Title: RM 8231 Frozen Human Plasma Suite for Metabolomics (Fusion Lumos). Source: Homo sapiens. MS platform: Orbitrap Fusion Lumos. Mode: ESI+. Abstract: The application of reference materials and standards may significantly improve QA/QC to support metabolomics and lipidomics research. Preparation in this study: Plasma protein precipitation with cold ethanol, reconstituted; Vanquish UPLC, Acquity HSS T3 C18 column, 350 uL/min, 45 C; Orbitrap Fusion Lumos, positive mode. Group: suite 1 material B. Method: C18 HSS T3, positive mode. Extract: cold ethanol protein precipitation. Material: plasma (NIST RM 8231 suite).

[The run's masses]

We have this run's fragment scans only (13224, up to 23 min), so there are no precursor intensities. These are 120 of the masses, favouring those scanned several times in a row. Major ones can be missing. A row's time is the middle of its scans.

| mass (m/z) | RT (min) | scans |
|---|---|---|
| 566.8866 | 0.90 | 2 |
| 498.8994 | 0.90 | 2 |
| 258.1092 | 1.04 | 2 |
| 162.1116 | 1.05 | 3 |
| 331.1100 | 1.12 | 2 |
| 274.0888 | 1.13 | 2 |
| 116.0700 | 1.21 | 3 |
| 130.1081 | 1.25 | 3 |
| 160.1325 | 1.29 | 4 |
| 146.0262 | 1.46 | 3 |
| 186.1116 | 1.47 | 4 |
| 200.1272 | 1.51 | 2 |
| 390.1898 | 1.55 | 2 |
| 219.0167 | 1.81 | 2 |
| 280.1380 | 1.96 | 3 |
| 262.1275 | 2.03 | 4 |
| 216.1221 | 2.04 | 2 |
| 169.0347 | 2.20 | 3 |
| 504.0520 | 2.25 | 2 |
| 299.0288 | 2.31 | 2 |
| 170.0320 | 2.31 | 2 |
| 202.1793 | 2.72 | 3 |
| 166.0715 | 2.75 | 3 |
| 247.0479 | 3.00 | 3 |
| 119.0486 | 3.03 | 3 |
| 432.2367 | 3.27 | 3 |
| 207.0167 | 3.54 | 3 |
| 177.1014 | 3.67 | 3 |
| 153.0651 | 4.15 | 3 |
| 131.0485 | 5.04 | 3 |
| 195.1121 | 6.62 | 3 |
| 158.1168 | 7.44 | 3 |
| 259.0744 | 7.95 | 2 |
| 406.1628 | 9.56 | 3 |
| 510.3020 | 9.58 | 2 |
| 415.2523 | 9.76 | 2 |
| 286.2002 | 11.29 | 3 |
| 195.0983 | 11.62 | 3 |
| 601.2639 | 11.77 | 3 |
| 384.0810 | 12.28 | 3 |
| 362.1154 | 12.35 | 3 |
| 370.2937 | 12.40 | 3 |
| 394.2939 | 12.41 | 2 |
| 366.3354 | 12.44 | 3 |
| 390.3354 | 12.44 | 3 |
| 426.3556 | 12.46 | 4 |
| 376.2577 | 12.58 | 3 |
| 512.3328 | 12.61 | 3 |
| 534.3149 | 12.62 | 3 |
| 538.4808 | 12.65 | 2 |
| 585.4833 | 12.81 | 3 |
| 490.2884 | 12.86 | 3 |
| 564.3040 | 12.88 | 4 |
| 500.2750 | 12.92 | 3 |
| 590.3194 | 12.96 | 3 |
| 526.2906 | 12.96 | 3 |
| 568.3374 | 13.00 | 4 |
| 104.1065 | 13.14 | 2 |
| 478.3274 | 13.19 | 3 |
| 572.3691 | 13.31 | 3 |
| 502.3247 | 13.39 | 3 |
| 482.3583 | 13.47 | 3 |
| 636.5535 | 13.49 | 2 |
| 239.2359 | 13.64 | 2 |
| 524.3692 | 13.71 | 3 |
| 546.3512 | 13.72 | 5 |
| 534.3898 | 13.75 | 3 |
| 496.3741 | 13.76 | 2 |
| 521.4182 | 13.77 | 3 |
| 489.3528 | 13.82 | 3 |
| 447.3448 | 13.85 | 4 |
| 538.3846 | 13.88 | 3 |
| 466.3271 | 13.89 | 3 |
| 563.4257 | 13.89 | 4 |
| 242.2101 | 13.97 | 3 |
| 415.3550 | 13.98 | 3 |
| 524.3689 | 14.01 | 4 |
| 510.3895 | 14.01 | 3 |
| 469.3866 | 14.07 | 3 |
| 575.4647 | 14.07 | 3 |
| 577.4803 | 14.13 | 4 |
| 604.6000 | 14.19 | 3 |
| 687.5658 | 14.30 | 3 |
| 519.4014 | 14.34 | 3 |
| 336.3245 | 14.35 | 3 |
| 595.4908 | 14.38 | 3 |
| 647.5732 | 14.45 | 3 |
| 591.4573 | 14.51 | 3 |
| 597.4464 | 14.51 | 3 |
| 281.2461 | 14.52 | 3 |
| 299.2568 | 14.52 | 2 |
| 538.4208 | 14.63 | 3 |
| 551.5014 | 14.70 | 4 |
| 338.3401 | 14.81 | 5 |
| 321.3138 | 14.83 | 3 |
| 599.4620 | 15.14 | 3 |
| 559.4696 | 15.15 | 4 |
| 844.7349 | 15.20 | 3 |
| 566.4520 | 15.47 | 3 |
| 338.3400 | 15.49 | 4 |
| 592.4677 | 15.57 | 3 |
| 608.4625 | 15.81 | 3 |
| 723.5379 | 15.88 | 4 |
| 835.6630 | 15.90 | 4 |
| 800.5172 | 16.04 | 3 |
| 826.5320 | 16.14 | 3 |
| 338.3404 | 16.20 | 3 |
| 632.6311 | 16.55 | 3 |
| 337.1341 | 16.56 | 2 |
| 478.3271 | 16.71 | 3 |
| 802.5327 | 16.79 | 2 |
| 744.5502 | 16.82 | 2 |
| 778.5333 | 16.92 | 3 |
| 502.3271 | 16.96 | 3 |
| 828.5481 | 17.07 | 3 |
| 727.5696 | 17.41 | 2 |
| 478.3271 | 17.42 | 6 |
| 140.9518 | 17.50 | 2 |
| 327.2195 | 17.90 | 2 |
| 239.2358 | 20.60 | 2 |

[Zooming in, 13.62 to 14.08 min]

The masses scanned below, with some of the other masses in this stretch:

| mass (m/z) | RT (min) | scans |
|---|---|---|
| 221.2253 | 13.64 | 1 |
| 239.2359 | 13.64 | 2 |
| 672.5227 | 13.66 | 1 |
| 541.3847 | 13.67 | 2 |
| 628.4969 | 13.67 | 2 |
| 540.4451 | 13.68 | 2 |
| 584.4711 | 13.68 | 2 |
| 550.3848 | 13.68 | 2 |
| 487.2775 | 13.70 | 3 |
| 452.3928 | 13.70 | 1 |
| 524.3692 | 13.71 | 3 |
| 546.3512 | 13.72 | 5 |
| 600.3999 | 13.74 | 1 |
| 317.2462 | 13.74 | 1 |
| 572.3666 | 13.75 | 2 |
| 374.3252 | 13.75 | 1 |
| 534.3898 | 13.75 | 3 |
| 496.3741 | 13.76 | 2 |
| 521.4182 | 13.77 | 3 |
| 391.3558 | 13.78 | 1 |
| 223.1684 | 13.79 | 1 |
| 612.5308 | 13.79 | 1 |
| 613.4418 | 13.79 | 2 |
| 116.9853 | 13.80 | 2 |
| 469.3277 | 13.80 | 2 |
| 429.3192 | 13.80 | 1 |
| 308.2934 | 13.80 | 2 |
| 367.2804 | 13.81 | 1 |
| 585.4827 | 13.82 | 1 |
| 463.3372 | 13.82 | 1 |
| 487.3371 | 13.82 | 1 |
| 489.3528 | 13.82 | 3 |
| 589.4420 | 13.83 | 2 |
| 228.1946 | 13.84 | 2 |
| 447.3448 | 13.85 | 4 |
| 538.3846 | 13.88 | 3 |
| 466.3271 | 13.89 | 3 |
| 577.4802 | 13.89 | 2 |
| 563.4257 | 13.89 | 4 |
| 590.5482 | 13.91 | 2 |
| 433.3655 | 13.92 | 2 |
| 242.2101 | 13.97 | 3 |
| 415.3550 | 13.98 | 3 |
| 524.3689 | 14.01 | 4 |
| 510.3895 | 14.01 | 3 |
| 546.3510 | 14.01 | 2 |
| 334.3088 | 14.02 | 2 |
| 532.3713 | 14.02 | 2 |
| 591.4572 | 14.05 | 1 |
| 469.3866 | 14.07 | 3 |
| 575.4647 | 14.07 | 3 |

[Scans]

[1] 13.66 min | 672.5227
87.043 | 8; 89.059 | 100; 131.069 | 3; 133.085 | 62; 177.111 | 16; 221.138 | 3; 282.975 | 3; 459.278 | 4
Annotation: Ion C34H74NO11+, likely [M+NH4]+ of C34H70O11; structure open. Estimated probability 0.92. Likely class: Organooxygen compounds.
Possible structures for C34H70O11 [M+NH4]+ (probability):
- CCCCCCCCCCCCCCOCCOCCOCCOCCOCCOCCOCCOCCOCCOCCO (28%)
- CCCCCCCCCCCCC(C)OCCOCCOCCOCCOCCOCCOCCOCCOCCOCCO (in silico) (5%)
- none of these (67%)
Fragment ions:
- 177.111 C8H17O4+
- 133.085 C6H13O3+
- 89.059 C4H9O2+
- 87.043 C4H7O2+

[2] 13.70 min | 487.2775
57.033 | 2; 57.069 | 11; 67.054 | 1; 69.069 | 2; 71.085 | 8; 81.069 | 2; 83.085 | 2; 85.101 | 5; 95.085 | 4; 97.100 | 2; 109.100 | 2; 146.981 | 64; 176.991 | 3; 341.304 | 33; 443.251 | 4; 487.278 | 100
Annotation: Ion formula C23H45NaO7P+; adduct and structure open. Estimated probability 0.90. Likely class: Glycerophospholipids. Possibly formed in the source.
Fragment ions:
- 487.278 C23H45NaO7P+ (precursor)
- 176.991 C3H7NaO5P+
- 146.981 C2H5NaO4P+
- 95.085 C7H11+
- 85.101 C6H13+
- 71.085 C5H11+
- 57.069 C4H9+

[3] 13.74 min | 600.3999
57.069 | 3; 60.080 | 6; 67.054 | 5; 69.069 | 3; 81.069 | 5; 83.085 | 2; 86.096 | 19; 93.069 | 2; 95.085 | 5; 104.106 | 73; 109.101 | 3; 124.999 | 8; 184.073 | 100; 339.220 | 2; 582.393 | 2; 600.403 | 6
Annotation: Level 3: LPC 24:4 | C32H58NO7P | [M+H]+.
Fragment ions:
- 600.403 C32H59NO7P+ (precursor)
- 184.073 C5H15NO4P+
- 124.999 C2H6O4P+
- 104.106 C5H14NO+
- 95.085 C7H11+
- 86.096 C5H12N+
- 81.069 C6H9+
- 67.054 C5H7+
- 60.080 C3H10N+

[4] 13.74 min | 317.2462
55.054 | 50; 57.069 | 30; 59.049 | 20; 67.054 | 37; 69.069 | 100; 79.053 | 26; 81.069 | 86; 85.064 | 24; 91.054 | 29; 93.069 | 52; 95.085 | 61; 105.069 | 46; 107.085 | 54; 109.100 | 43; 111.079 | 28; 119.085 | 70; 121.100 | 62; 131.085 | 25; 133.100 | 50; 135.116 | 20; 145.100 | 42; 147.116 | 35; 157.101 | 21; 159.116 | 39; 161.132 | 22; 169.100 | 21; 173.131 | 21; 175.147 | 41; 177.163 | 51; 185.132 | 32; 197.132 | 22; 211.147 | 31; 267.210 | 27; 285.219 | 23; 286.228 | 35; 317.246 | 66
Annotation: Ion formula C21H33O2+; adduct and structure open. Estimated probability 1.00.
Fragment ions:
- 317.246 C21H33O2+ (precursor)
- 285.219 C20H29O+ (loss of CH4O)
- 185.132 C14H17+ (loss of C7H16O2)
- 177.163 C13H21+ (loss of C8H12O2)
- 175.147 C13H19+ (loss of C8H14O2)
- 173.131 C13H17+ (loss of C8H16O2)
- 169.100 C13H13+
- 161.132 C12H17+ (loss of C9H16O2)
- 159.116 C12H15+ (loss of C9H18O2)
- 147.116 C11H15+ (loss of C10H18O2)
- 145.100 C11H13+ (loss of C10H20O2)
- 135.116 C10H15+ (loss of C11H18O2)
- 133.100 C10H13+ (loss of C11H20O2)
- 131.085 C10H11+ (loss of C11H22O2)
- 121.100 C9H13+ (loss of C12H20O2)
- 119.085 C9H11+ (loss of C12H22O2)
- 111.079 C7H11O+
- 109.100 C8H13+
- 107.085 C8H11+
- 105.069 C8H9+
- 95.085 C7H11+
- 93.069 C7H9+
- 91.054 C7H7+
- 85.064 C5H9O+
- 81.069 C6H9+
- 79.053 C6H7+
- 69.069 C5H9+
- 67.054 C5H7+
- 59.049 C3H7O+
- 57.069 C4H9+
- 55.054 C4H7+

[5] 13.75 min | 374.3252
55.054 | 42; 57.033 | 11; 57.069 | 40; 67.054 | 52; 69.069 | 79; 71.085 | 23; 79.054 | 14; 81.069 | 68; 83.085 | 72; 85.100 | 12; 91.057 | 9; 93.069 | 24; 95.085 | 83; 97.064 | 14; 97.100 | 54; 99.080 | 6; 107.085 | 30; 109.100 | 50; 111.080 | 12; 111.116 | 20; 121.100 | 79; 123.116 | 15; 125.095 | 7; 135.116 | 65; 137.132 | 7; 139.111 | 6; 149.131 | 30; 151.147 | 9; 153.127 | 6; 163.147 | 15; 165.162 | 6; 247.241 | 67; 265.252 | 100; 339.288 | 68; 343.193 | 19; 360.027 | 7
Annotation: MG 18:1, C21H40O4, [M+NH4]+ (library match). The chain is known only by its carbons and double bonds. Compound class: monoacylglycerol.
Fragment ions:
- 247.241 C18H31+
- 165.162 C12H21+
- 163.147 C12H19+
- 153.127 C10H17O+
- 151.147 C11H19+
- 149.131 C11H17+
- 139.111 C9H15O+
- 137.132 C10H17+
- 135.116 C10H15+
- 125.095 C8H13O+
- 123.116 C9H15+
- 121.100 C9H13+
- 111.116 C8H15+
- 111.080 C7H11O+
- 109.100 C8H13+
- 107.085 C8H11+
- 99.080 C6H11O+
- 97.100 C7H13+
- 97.064 C6H9O+
- 95.085 C7H11+
- 93.069 C7H9+
- 85.100 C6H13+
- 83.085 C6H11+
- 81.069 C6H9+
- 79.054 C6H7+
- 71.085 C5H11+

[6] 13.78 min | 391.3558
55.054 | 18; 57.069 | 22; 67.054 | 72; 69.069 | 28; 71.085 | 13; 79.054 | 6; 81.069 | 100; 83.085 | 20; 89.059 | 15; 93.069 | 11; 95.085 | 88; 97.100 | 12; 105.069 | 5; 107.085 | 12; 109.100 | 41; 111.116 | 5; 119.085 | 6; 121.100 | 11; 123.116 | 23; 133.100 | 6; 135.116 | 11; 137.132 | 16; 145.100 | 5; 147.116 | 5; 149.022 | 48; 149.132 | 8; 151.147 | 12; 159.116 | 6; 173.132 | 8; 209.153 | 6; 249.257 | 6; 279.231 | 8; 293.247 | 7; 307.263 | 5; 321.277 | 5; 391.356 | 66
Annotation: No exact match. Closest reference: FA 20:2;O ([M+H-H2O]+ 307.2632), shifted by +84.0939 (+C6H12). Ion formula C26H47O2+. Probably C6H12 more (longer chain); the site is not known. The link is tentative.
Fragment ions:
- 391.356 C26H47O2+ (precursor)
- 321.277 C21H37O2+ (loss of C5H10)
- 249.257 C18H33+ (loss of C8H14O2)
- 209.153 C13H21O2+ (loss of C13H26)
- 173.132 C13H17+
- 159.116 C12H15+
- 151.147 C11H19+
- 149.132 C11H17+
- 147.116 C11H15+
- 145.100 C11H13+
- 137.132 C10H17+
- 135.116 C10H15+
- 133.100 C10H13+
- 123.116 C9H15+
- 121.100 C9H13+
- 119.085 C9H11+
- 111.116 C8H15+
- 109.100 C8H13+
- 107.085 C8H11+
- 97.100 C7H13+
- 95.085 C7H11+
- 93.069 C7H9+
- 83.085 C6H11+
- 81.069 C6H9+
- 79.054 C6H7+
- 71.085 C5H11+
- 69.069 C5H9+
- 67.054 C5H7+
- 57.069 C4H9+
- 55.054 C4H7+

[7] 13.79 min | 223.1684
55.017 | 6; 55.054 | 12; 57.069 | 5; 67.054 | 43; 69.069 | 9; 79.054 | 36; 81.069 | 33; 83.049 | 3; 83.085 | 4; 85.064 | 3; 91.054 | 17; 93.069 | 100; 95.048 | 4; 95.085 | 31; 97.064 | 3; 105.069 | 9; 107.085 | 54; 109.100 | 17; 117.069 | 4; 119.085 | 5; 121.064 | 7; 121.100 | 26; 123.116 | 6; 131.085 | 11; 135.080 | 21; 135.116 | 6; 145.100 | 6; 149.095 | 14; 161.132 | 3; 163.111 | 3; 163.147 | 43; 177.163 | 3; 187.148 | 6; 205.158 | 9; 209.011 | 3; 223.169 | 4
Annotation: Ion formula C14H23O2+; adduct and structure open. Estimated probability 1.00.
Fragment ions:
- 223.169 C14H23O2+ (precursor)
- 187.148 C14H19+ (loss of 2 H2O)
- 163.147 C12H19+ (loss of C2H4O2)
- 149.095 C10H13O+ (loss of C4H10O)
- 145.100 C11H13+
- 135.116 C10H15+ (loss of C4H8O2)
- 135.080 C9H11O+ (loss of C5H12O)
- 123.116 C9H15+ (loss of C5H8O2)
- 121.100 C9H13+ (loss of C5H10O2)
- 121.064 C8H9O+ (loss of C6H14O)
- 119.085 C9H11+ (loss of C5H12O2)
- 117.069 C9H9+
- 109.100 C8H13+ (loss of C6H10O2)
- 107.085 C8H11+ (loss of C6H12O2)
- 105.069 C8H9+ (loss of C6H14O2)
- 95.085 C7H11+ (loss of C7H12O2)
- 95.048 C6H7O+ (loss of C8H16O)
- 93.069 C7H9+ (loss of C7H14O2)
- 91.054 C7H7+ (loss of C7H16O2)
- 81.069 C6H9+ (loss of C8H14O2)
- 79.054 C6H7+ (loss of C8H16O2)
- 69.069 C5H9+ (loss of C9H14O2)
- 67.054 C5H7+ (loss of C9H16O2)
- 57.069 C4H9+ (loss of C10H14O2)
- 55.054 C4H7+ (loss of C10H16O2)
- 55.017 C3H3O+ (loss of C11H20O)

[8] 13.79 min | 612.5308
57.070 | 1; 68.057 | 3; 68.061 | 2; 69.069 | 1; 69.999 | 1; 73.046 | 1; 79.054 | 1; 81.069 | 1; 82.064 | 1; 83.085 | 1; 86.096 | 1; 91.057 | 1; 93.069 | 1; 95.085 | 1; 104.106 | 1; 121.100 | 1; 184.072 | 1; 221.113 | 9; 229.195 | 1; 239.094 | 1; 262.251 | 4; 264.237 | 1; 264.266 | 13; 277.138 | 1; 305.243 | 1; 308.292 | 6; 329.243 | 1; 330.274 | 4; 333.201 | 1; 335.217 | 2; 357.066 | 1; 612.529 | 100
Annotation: Ion C38H71NNaO3+, likely [M+Na]+ of C38H71NO3; structure open. This ion alone may not settle the call. Estimated probability 0.86.
Fragment ions:
- 612.529 C38H71NNaO3+ (precursor)
- 330.274 C20H37NNaO+
- 329.243 C20H34NaO2+
- 308.292 C20H38NO+
- 305.243 C18H34NaO2+
- 264.266 C18H34N+
- 262.251 C18H32N+
- 221.113 C11H18NaO3+
- 104.106 C5H14NO+
- 95.085 C7H11+
- 93.069 C7H9+
- 86.096 C5H12N+
- 83.085 C6H11+
- 82.064 C5H8N+
- 81.069 C6H9+
- 79.054 C6H7+
- 69.069 C5H9+
- 57.070 C4H9+

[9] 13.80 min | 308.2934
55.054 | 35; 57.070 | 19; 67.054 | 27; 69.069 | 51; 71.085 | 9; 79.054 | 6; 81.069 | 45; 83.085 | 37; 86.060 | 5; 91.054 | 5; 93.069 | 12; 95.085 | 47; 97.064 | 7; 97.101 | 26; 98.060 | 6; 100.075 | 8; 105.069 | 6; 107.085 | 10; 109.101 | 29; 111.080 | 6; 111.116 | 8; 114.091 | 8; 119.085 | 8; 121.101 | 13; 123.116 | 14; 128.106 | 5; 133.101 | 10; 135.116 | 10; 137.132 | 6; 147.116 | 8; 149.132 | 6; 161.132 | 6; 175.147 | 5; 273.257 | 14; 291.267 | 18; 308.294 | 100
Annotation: Ion formula C20H38NO+; adduct and structure open. Possibly formed in the source. Estimated probability 1.00.
Fragment ions:
- 308.294 C20H38NO+ (precursor)
- 161.132 C12H17+
- 149.132 C11H17+ (loss of C9H21NO)
- 147.116 C11H15+
- 137.132 C10H17+ (loss of C10H21NO)
- 135.116 C10H15+ (loss of C10H23NO)
- 133.101 C10H13+
- 128.106 C7H14NO+ (loss of C13H24)
- 123.116 C9H15+ (loss of C11H23NO)
- 121.101 C9H13+ (loss of C11H25NO)
- 119.085 C9H11+
- 114.091 C6H12NO+ (loss of C14H26)
- 111.116 C8H15+ (loss of C12H23NO)
- 111.080 C7H11O+ (loss of C13H27N)
- 109.101 C8H13+ (loss of C12H25NO)
- 107.085 C8H11+
- 105.069 C8H9+
- 100.075 C5H10NO+
- 98.060 C5H8NO+
- 97.101 C7H13+
- 97.064 C6H9O+
- 95.085 C7H11+
- 93.069 C7H9+
- 91.054 C7H7+
- 86.060 C4H8NO+
- 83.085 C6H11+
- 81.069 C6H9+
- 79.054 C6H7+
- 71.085 C5H11+
- 69.069 C5H9+
- 67.054 C5H7+
- 57.070 C4H9+
- 55.054 C4H7+

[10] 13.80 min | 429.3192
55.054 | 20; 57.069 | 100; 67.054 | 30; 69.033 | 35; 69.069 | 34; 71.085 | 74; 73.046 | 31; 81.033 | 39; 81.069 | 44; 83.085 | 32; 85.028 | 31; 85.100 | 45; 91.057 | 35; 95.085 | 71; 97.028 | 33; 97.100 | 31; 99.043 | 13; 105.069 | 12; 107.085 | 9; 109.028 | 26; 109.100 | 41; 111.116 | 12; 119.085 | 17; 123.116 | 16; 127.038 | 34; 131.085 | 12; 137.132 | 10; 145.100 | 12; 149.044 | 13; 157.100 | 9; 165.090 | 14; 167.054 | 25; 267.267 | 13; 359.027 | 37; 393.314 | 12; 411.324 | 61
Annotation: Ion formula probably C24H45O6+. Estimated probability 0.87.
Possible structures (probability):
- Stearolac, CCCCCCCCCCCCCCCCCC(=O)OC(C)C(=O)OC(C)C(=O)O as [M+H]+ (11%)
- CCCCCCCCCCCCCCCCCC(=O)OCC1OC(O)C(O)C(O)C1O as [M+H-H2O]+ (5%)
- none of these (84%)
Fragment ions:
- 267.267 C18H35O+ (loss of C6H10O5)
- 167.054 C5H11O6+
- 165.090 C10H13O2+
- 157.100 C12H13+
- 149.044 C5H9O5+
- 145.100 C11H13+
- 137.132 C10H17+
- 131.085 C10H11+
- 127.038 C6H7O3+
- 123.116 C9H15+
- 119.085 C9H11+
- 111.116 C8H15+
- 109.100 C8H13+
- 109.028 C6H5O2+
- 107.085 C8H11+
- 105.069 C8H9+
- 99.043 C5H7O2+
- 97.100 C7H13+
- 97.028 C5H5O2+
- 95.085 C7H11+
- 85.100 C6H13+
- 85.028 C4H5O2+
- 83.085 C6H11+
- 81.069 C6H9+
- 81.033 C5H5O+
- 71.085 C5H11+
- 69.069 C5H9+
- 69.033 C4H5O+
- 67.054 C5H7+
- 57.069 C4H9+
- 55.054 C4H7+

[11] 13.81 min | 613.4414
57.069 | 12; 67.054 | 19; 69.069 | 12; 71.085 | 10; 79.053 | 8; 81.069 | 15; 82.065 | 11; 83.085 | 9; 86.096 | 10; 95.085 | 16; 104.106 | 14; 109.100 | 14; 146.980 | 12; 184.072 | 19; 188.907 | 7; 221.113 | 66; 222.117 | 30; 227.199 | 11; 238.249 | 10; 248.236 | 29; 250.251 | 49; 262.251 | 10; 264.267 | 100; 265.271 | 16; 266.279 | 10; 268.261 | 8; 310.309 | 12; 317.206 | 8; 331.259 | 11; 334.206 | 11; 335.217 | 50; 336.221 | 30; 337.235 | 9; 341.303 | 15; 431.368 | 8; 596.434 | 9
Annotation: Low-mass fragments fit 109.100 C8H13+, 104.106 C5H14NO+, 95.085 C7H11+, 86.096 C5H12N+, 83.085 C6H11+, 82.065 C5H8N+, 81.069 C6H9+, 79.053 C6H7+, 71.085 C5H11+, 69.069 C5H9+, 67.054 C5H7+, 57.069 C4H9+.

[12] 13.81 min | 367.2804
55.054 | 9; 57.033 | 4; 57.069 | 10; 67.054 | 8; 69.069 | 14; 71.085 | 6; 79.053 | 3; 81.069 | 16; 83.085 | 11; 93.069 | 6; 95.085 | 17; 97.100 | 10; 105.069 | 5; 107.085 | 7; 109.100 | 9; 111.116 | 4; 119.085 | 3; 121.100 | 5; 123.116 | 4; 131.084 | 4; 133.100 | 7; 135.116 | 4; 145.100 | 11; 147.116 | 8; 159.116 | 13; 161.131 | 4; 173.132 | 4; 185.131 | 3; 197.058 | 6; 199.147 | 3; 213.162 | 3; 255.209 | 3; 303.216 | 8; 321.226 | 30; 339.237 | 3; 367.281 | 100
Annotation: Low-mass fragments fit 161.131 C12H17+, 159.116 C12H15+, 147.116 C11H15+, 145.100 C11H13+, 135.116 C10H15+, 133.100 C10H13+, 131.084 C10H11+, 123.116 C9H15+, 121.100 C9H13+, 119.085 C9H11+, 111.116 C8H15+, 109.100 C8H13+, 107.085 C8H11+, 105.069 C8H9+, 97.100 C7H13+, 95.085 C7H11+, 93.069 C7H9+, 83.085 C6H11+, 81.069 C6H9+, 79.053 C6H7+, 71.085 C5H11+, 69.069 C5H9+, 67.054 C5H7+, 57.069 C4H9+, 57.033 C3H5O+, 55.054 C4H7+.

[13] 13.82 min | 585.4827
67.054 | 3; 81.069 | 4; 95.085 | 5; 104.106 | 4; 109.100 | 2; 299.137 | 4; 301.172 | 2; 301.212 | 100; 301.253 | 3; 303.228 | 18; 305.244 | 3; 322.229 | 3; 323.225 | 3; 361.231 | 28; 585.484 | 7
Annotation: Ion C36H66NaO4+, likely [M+Na]+ of C36H66O4; structure open. Estimated probability 0.87. Likely class: Fatty Acyls. This scan alone may not settle the call.
Possible structures for C36H66O4 [M+Na]+ (probability):
- FAHFA 36:2, CCCCCCCCC=CCCCCCCCC(=O)OC(C=CCCCCCCCC)CCCCCCC(=O)O (8%)
- 12-[(9Z,12Z)-octadeca-9,12-dienoyl]oxyoctadecanoic acid, CCCCCC=CCC=CCCCCCCCC(=O)OC(CCCCCC)CCCCCCCCCCC(=O)O (8%)
- 10-[(9Z,12Z)-octadeca-9,12-dienoyl]oxyoctadecanoic acid, CCCCCC=CCC=CCCCCCCCC(=O)OC(CCCCCCCC)CCCCCCCCC(=O)O (5%)
- [(Z)-octadec-9-enoyl] (Z)-octadec-9-eneperoxoate, CCCCCCCCC=CCCCCCCCC(=O)OOC(=O)CCCCCCCC=CCCCCCCCC (4%)
- 11-[(9Z,12Z)-octadeca-9,12-dienoyl]oxyoctadecanoic acid, CCCCCC=CCC=CCCCCCCCC(=O)OC(CCCCCCC)CCCCCCCCCC(=O)O (3%)
- none of these (72%)
Fragment ions:
- 585.484 C36H66NaO4+ (precursor)
- 361.231 C20H34NaO4+
- 303.228 C18H32NaO2+
- 301.212 C18H30NaO2+
- 95.085 C7H11+
- 81.069 C6H9+

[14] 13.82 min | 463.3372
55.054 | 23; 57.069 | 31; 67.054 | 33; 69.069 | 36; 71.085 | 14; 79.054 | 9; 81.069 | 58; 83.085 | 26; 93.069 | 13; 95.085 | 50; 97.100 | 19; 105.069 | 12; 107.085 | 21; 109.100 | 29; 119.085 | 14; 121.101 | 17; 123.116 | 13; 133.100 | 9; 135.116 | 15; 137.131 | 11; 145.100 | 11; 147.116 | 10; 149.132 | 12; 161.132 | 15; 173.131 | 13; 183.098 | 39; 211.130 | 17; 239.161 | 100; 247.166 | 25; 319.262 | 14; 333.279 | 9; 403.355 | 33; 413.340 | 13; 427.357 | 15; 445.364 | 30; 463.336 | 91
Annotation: Low-mass fragments fit 173.131 C13H17+, 161.132 C12H17+, 149.132 C11H17+, 147.116 C11H15+, 145.100 C11H13+, 137.131 C10H17+, 133.100 C10H13+, 123.116 C9H15+, 121.101 C9H13+, 119.085 C9H11+, 109.100 C8H13+, 107.085 C8H11+, 105.069 C8H9+, 97.100 C7H13+, 95.085 C7H11+, 93.069 C7H9+, 83.085 C6H11+, 81.069 C6H9+, 79.054 C6H7+, 71.085 C5H11+, 69.069 C5H9+, 67.054 C5H7+, 57.069 C4H9+, 55.054 C4H7+.

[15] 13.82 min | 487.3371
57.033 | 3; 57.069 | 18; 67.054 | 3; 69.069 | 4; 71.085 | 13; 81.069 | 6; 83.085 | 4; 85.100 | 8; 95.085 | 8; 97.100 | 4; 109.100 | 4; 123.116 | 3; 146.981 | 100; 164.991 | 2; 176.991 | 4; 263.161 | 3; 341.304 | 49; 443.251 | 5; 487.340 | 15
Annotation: Low-mass fragments fit 95.085 C7H11+, 85.100 C6H13+, 81.069 C6H9+, 71.085 C5H11+, 57.069 C4H9+.

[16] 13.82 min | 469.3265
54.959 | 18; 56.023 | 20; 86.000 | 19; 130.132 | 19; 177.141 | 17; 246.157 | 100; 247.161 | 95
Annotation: Ion formula C28H46NaO4+; adduct and structure open. This ion alone may not settle the call. Much of the strong signal is not assigned to this ion.

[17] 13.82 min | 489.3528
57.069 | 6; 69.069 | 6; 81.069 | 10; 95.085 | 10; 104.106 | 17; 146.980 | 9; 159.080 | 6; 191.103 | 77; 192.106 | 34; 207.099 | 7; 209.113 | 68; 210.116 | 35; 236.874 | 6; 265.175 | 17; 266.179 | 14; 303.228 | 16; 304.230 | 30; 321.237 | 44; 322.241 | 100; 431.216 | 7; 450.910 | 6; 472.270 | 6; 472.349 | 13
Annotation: Ion formula probably C28H50NaO5+. This ion alone may not settle the call. Estimated probability 0.79.
Fragment ions:
- 472.349 C28H49NaO4+•
- 321.237 C18H34NaO3+ (loss of C10H16O2)
- 303.228 C18H32NaO2+ (loss of C10H18O3)
- 265.175 C14H26NaO3+
- 209.113 C10H18NaO3+
- 207.099 C10H16NaO3+
- 191.103 C10H16NaO2+
- 95.085 C7H11+
- 81.069 C6H9+
- 69.069 C5H9+
- 57.069 C4H9+

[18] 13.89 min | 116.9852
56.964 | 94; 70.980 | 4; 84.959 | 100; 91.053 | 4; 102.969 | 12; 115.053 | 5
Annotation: Likely inorganic or metal-containing ion. Estimated probability 0.80.

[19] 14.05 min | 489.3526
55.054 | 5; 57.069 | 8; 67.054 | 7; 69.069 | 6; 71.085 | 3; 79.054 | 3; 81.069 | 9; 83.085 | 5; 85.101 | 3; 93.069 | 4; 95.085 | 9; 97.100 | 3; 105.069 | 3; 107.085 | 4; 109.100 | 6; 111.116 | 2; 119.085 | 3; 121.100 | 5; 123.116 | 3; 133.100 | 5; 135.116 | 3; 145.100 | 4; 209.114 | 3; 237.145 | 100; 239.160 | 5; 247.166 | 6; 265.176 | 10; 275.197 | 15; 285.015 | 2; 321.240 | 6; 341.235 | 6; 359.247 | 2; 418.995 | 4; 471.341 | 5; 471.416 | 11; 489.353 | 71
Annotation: Ion formula probably C28H50NaO5+. Estimated probability 0.70.
Fragment ions:
- 489.353 C28H50NaO5+ (precursor)
- 471.341 C28H48NaO4+ (loss of H2O)
- 321.240 C20H33O3+ (loss of C8H17NaO2)
- 265.176 C14H26NaO3+
- 247.166 C14H24NaO2+
- 239.160 C12H24NaO3+
- 237.145 C12H22NaO3+
- 133.100 C10H13+
- 121.100 C9H13+
- 109.100 C8H13+
- 107.085 C8H11+
- 95.085 C7H11+
- 83.085 C6H11+
- 81.069 C6H9+
- 69.069 C5H9+
- 67.054 C5H7+
- 57.069 C4H9+
- 55.054 C4H7+

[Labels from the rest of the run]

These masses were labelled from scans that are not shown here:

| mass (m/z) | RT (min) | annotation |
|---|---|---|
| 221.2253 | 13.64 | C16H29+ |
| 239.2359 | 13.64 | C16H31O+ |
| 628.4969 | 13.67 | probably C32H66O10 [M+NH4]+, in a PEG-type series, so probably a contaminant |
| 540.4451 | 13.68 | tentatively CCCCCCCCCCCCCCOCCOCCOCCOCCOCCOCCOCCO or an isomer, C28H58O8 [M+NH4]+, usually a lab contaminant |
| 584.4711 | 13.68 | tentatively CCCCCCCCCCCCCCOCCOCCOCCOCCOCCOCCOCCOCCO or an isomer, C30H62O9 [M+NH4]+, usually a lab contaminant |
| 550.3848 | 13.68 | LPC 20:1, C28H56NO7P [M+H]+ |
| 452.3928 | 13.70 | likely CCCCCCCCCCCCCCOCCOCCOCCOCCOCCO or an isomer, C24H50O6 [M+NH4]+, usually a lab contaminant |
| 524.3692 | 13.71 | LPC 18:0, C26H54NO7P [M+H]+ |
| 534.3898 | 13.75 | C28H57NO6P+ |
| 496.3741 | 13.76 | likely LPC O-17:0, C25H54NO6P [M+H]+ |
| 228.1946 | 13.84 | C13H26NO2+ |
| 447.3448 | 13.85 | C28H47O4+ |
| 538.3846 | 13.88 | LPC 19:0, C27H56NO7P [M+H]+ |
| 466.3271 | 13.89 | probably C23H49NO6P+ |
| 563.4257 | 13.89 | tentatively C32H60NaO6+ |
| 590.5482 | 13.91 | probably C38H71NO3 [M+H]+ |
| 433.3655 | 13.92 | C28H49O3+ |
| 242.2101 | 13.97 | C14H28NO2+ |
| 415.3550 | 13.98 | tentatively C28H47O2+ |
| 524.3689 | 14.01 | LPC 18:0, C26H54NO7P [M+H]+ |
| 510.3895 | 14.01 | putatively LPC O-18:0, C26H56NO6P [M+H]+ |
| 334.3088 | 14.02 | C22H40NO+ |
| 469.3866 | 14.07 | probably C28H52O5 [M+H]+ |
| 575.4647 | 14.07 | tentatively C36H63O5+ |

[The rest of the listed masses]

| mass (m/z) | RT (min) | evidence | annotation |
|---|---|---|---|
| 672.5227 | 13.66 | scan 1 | probably C34H70O11 [M+NH4]+, in a PEG-type series, so probably a contaminant |
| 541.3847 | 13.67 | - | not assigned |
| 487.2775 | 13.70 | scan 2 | C23H45NaO7P+ |
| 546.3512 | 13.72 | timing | probably [M+Na]+ of the molecule that gives 524.3692 (LPC 18:0) |
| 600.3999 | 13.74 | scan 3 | LPC 24:4, C32H58NO7P [M+H]+ |
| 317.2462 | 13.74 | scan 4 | C21H33O2+ |
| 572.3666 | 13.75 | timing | probably [M+Na]+ of the molecule that gives 550.3848 (LPC 20:1) |
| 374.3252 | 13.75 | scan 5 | putatively MG 18:1, C21H40O4 [M+NH4]+ |
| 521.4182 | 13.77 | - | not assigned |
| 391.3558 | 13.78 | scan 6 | C26H47O2+ |
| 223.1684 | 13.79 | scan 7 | C14H23O2+ |
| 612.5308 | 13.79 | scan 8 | probably C38H71NO3 [M+Na]+ |
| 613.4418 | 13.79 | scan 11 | not assigned |
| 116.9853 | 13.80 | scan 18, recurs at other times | probably an inorganic or metal-containing ion (perhaps background, or a peak's tail) |
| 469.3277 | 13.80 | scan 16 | probably C28H46NaO4+ (the spectrum may be mixed) |
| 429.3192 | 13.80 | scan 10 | tentatively C24H45O6+ |
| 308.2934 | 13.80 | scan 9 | C20H38NO+ |
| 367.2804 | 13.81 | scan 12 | not assigned |
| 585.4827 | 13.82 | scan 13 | probably C36H66O4 [M+Na]+ |
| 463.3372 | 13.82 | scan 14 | not assigned |
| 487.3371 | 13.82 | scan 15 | not assigned |
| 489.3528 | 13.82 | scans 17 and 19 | tentatively C28H50NaO5+ |
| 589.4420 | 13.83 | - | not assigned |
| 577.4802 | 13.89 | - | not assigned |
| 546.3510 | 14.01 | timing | probably [M+Na]+ of the molecule that gives 524.3689 (LPC 18:0) |
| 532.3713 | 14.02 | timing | probably [M+Na]+ of the molecule that gives 510.3895 (putatively LPC O-18:0) |
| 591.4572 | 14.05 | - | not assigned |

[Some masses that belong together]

- At 13.68 min, 2 masses probably come from one molecule, LPC 20:1 (C28H56NO7P): 550.3848 [M+H]+ and 572.3666 [M+Na]+.
- At 13.71 min, 2 masses probably come from one molecule, LPC 18:0 (C26H54NO7P): 524.3692 [M+H]+ and 546.3512 [M+Na]+.
- At 14.01 min, 2 masses probably come from one molecule, LPC 18:0 (C26H54NO7P): 524.3689 [M+H]+ and 546.3510 [M+Na]+.
- At 14.01 min, 2 masses probably come from one molecule, putatively LPC O-18:0 (C26H56NO6P): 510.3895 [M+H]+ and 532.3713 [M+Na]+.